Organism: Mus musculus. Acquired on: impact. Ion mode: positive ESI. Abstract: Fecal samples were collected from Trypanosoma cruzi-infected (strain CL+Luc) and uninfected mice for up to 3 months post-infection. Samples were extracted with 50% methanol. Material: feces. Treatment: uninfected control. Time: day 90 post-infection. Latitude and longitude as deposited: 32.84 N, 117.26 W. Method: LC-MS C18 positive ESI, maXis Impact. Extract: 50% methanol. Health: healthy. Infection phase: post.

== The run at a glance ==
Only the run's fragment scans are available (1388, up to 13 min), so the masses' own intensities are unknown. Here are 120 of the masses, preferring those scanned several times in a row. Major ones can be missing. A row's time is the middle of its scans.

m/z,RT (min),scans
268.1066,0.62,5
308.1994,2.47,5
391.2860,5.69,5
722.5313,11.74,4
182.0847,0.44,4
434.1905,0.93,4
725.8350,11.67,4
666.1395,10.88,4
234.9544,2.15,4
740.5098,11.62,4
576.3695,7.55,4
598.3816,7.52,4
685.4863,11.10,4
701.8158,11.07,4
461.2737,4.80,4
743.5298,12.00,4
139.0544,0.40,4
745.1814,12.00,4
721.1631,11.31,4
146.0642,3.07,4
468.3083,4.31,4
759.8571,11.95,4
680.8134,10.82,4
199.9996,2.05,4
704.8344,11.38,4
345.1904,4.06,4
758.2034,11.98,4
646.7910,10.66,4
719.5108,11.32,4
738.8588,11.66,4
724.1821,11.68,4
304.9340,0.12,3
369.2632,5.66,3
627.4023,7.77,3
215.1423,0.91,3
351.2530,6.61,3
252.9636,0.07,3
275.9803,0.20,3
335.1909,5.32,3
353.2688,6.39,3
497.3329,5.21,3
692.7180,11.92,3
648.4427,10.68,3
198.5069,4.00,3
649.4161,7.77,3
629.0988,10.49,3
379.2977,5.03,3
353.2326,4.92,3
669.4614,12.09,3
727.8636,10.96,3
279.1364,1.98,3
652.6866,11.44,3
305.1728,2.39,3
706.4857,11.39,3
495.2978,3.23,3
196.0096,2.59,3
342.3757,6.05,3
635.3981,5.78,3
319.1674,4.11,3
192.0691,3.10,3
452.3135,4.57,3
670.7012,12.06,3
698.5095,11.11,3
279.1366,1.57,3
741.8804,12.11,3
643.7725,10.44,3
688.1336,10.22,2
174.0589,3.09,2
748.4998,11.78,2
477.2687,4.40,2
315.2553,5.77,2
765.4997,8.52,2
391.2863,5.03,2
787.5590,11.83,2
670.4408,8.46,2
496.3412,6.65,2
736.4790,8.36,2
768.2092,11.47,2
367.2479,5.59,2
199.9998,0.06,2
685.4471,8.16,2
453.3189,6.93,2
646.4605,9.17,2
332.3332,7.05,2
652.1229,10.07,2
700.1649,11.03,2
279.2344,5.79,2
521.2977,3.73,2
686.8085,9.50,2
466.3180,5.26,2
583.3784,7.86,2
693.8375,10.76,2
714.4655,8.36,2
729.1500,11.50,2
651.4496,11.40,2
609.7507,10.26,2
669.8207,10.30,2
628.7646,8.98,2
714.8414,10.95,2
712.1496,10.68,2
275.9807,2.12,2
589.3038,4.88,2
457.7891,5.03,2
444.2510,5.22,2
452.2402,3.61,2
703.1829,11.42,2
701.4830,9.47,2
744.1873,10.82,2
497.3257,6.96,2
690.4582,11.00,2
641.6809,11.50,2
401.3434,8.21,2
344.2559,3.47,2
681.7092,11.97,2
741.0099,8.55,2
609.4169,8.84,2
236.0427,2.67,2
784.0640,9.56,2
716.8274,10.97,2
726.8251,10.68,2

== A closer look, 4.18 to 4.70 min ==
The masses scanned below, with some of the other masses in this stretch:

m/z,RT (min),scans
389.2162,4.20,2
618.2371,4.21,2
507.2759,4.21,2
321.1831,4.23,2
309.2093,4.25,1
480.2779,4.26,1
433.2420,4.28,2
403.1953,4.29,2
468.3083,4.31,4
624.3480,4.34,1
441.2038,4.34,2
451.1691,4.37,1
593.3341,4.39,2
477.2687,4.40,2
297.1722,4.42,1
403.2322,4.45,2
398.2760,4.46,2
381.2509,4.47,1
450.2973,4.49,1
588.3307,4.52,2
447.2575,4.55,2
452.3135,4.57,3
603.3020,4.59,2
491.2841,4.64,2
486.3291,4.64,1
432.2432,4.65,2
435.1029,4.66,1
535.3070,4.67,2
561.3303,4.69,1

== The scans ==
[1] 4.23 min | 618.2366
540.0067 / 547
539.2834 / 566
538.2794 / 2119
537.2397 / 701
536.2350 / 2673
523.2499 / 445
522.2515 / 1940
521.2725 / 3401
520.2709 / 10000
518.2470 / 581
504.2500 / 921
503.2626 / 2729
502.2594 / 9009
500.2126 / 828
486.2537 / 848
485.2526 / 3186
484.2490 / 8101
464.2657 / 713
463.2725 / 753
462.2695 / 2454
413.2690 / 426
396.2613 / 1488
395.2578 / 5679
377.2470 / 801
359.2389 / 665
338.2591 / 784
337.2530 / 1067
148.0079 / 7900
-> Ion formula C26H45NNaO10S2+; adduct and structure open. Class: Steroids and steroid derivatives.
Fragment ions:
  148.0079 C4H6NO3S+

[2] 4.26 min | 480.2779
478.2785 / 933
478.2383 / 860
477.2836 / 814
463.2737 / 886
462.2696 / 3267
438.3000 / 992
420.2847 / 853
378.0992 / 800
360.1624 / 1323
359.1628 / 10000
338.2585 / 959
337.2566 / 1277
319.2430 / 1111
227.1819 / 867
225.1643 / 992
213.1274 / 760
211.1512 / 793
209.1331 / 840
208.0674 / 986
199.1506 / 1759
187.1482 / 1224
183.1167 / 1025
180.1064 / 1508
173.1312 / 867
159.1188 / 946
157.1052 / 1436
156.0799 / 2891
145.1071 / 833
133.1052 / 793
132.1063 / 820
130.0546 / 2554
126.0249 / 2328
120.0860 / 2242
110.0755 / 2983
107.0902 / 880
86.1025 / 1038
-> Best ion formula, uncertain: C26H42NO5S+.

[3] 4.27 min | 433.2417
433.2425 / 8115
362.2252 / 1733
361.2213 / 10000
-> Likely formula C19H38O9 ([M+Na]+, ion C19H38NaO9+).
Chance of each structure for C19H38O9 [M+Na]+:
  CCCCOCCOCCOCCOCCOCCOCCOCCC(=O)O, p=23%
  something else, p=77%

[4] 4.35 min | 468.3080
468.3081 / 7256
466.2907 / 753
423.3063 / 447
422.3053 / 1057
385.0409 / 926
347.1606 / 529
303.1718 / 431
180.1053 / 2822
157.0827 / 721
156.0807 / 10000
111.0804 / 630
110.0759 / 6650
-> Likely formula C24H41N3O6 ([M+H]+, ion C24H42N3O6+). A better scan would help confirm this.
Fragment ions:
  468.3081 C24H42N3O6+ precursor
  422.3053 C23H40N3O4+ (loss of CH2O2)
  156.0807 C11H10N+

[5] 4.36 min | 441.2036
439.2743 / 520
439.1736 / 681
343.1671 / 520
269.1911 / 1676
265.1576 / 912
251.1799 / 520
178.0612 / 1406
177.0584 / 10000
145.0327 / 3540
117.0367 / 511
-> [M+H]+ of C24H28N2O6, probably Diferuloyl putrescine, COc1cc(C=CC(=O)NCCCCNC(=O)C=Cc2ccc(O)c(OC)c2)ccc1O. Class: Cinnamic acids and derivatives.
Chance of each structure for C24H28N2O6 [M+H]+:
  Diferuloyl putrescine, COc1cc(C=CC(=O)NCCCCNC(=O)C=Cc2ccc(O)c(OC)c2)ccc1O, p=79%
  something else, p=21%
Fragment ions:
  343.1671 C19H23N2O4+ (loss of C5H6O2)
  269.1911 C19H25O+
  265.1576 C14H21N2O3+
  251.1799 C19H23+

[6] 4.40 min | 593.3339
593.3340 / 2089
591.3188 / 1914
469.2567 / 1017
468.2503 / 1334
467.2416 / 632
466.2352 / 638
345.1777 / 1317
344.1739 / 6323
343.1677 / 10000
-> Likely formula C33H44N4O6 ([M+H]+, ion C33H45N4O6+). Class: Tetrapyrroles and derivatives.
Chance of each structure for C33H44N4O6 [M+H]+:
  CCC1=C(C)C(=O)NC1CC1=NC(=Cc2[nH]c(CC3NC(=O)C(CC)C3C)c(C)c2CCC(=O)O)C(CCC(=O)O)=C1C (in silico), p=12%
  CCC=C(C)C(Cc1[nH]c(C=C2N=C(CC3NC(=O)C(C)=C3CC)C(C)=C2CCC(=O)O)c(CCC(=O)O)c1C)NC=O, p=4%
  something else, p=84%
Fragment ions:
  593.3340 C33H45N4O6+ precursor
  468.2503 C26H34N3O5+
  467.2416 C28H35O6+
  466.2352 C26H32N3O5+
  343.1677 C19H23N2O4+

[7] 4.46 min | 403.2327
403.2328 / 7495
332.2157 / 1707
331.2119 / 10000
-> Likely formula C18H36O8 ([M+Na]+, ion C18H36NaO8+).

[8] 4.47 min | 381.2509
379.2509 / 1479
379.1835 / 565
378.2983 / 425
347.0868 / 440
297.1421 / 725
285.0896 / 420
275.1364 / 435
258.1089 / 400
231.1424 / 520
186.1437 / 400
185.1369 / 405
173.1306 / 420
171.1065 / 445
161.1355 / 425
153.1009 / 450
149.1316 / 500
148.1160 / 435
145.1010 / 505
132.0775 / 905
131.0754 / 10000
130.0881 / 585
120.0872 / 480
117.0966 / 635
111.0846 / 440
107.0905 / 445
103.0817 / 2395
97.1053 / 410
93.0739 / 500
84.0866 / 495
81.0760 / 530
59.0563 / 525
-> Appears at about the same time as scan 7, and together they fit one molecule, C18H36O8, as [M+Na]+ there and [M+H]+ here. The ion is then C18H37O8+.

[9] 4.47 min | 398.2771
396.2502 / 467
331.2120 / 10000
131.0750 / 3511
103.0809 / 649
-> Comes out with scan 7, and the two masses fit one molecule, C18H36O8, as [M+Na]+ there and [M+NH4]+ here. That would make the ion C18H40NO8+.
Fragment ions:
  331.2120 C17H31O6+

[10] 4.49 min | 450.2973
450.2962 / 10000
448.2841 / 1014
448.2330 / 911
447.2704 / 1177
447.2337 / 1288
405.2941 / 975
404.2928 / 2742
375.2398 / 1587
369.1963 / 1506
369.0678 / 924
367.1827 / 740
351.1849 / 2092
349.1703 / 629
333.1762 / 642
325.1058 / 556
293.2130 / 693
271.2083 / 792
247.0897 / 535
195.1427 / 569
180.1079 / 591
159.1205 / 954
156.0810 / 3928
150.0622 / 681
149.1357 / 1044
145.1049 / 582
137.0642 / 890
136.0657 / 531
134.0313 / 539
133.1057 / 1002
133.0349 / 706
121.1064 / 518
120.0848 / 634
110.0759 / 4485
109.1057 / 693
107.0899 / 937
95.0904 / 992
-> Best ion formula, uncertain: C24H40N3O5+. A better scan would help confirm this.

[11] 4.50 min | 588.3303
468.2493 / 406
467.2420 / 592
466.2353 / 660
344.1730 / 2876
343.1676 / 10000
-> Formula candidates: C29H51NO9P+, score 0.11.

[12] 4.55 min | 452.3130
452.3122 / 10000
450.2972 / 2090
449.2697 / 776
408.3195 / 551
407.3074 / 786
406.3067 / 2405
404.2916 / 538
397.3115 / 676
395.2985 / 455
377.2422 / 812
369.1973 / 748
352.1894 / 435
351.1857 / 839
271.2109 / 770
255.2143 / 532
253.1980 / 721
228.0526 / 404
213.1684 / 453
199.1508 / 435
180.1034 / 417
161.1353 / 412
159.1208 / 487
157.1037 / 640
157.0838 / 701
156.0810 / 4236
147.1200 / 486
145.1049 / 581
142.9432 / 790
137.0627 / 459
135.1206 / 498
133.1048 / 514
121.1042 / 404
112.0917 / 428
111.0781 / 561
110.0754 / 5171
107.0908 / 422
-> Best ion formula, uncertain: C24H42N3O5+.

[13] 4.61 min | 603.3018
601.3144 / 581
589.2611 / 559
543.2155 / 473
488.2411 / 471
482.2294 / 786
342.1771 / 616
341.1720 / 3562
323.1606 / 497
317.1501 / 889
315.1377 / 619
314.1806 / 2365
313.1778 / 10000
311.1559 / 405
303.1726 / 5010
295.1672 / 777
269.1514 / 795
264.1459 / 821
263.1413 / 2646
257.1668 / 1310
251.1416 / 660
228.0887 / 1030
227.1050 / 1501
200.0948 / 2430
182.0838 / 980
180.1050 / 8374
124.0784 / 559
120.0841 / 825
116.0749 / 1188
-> Best ion formula, uncertain: C30H43N4O9+.
Fragment ions:
  488.2411 C25H34N3O7+
  482.2294 C26H32N3O6+
  313.1778 C15H25N2O5+
  303.1726 C17H23N2O3+
  295.1672 C15H23N2O4+
  269.1514 C13H21N2O4+
  263.1413 C14H19N2O3+
  257.1668 C16H21N2O+
  251.1416 C13H19N2O3+
  228.0887 C10H14NO5+
  227.1050 C10H15N2O4+
  182.0838 C9H12NO3+

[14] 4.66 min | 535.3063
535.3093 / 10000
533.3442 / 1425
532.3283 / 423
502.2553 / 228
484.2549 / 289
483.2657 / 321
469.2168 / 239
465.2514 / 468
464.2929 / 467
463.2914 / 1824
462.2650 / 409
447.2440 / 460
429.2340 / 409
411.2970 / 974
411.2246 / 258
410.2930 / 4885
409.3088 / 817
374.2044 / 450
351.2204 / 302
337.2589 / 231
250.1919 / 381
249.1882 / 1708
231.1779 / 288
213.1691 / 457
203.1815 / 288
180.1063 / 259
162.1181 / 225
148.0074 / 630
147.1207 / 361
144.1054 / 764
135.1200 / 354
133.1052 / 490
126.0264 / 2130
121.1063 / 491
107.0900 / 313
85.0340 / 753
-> Best ion formula, uncertain: C25H47N2O8S+.
Chance of each structure for C25H46N2O8S [M+H]+:
  C[N+](C)(C)CC(CC(=O)[O-])OC(=O)CCCCCCCC=CCCCCCC(=O)NCCS(=O)(=O)O (in silico), p=22%
  something else, p=78%
Fragment ions:
  535.3093 C25H47N2O8S+ precursor
  465.2514 C22H41O8S+ (loss of C3H6N2)
  447.2440 C22H39O7S+ (loss of C3H8N2O)
  429.2340 C22H37O6S+
  411.2246 C22H35O5S+
  374.2044 C18H32NO5S+
  213.1691 C13H25S+
  203.1815 C15H23+
  180.1063 C7H18NO2S+
  148.0074 C4H6NO3S+
  147.1207 C8H19S+
  133.1052 C7H17S+

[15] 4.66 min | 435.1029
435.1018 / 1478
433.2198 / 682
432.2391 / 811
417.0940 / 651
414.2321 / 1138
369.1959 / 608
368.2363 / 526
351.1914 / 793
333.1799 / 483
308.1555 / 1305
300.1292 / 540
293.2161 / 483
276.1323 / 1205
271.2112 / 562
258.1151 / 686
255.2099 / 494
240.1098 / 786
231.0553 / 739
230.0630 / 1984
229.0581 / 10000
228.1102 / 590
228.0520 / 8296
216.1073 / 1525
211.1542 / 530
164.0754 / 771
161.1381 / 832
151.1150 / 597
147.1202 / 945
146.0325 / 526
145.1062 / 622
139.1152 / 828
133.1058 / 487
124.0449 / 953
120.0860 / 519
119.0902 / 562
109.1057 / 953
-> Formula candidates: C21H20N2NaO5S+, score 0.12.

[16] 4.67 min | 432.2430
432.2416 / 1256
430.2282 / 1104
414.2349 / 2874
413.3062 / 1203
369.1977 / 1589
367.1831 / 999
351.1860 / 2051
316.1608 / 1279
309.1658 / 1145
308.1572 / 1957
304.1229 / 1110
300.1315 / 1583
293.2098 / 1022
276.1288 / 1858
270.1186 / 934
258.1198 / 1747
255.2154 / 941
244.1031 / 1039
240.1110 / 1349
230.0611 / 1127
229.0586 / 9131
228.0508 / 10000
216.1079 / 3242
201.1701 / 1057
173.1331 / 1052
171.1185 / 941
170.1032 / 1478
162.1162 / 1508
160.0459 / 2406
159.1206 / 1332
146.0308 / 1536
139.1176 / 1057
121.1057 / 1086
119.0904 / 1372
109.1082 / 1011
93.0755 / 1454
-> Mass differences fit H2O to 414.2349.

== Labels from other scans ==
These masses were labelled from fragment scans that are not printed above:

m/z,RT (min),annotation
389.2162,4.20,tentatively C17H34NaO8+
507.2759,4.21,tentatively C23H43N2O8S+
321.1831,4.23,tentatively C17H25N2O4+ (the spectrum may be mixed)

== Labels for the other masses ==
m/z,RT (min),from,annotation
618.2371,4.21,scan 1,C26H45NNaO10S2+
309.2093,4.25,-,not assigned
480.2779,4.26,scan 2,tentatively C26H42NO5S+
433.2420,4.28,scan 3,probably C19H38O9 [M+Na]+
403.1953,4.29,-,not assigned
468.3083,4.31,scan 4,probably C24H41N3O6 [M+H]+
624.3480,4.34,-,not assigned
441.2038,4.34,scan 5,"likely Diferuloyl putrescine, C24H28N2O6 [M+H]+"
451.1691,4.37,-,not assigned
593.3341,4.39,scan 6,probably C33H44N4O6 [M+H]+
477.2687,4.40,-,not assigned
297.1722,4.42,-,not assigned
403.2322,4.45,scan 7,probably C18H36O8 [M+Na]+
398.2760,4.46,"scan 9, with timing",probably [M+NH4]+ of the molecule that gives 403.2322 (C18H36O8)
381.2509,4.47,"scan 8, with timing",probably [M+H]+ of the molecule that gives 403.2322 (C18H36O8)
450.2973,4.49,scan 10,tentatively C24H40N3O5+
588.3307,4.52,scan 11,not assigned
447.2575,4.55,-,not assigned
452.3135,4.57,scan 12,tentatively C24H42N3O5+
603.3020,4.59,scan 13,tentatively C30H43N4O9+
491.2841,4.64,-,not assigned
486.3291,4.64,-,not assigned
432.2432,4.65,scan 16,not assigned
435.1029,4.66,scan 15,not assigned
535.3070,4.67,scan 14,tentatively C25H47N2O8S+
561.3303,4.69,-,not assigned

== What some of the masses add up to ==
- At 4.45 min, 3 masses probably come from one molecule, C18H36O8: 403.2322 [M+Na]+, 381.2509 [M+H]+ and 398.2760 [M+NH4]+.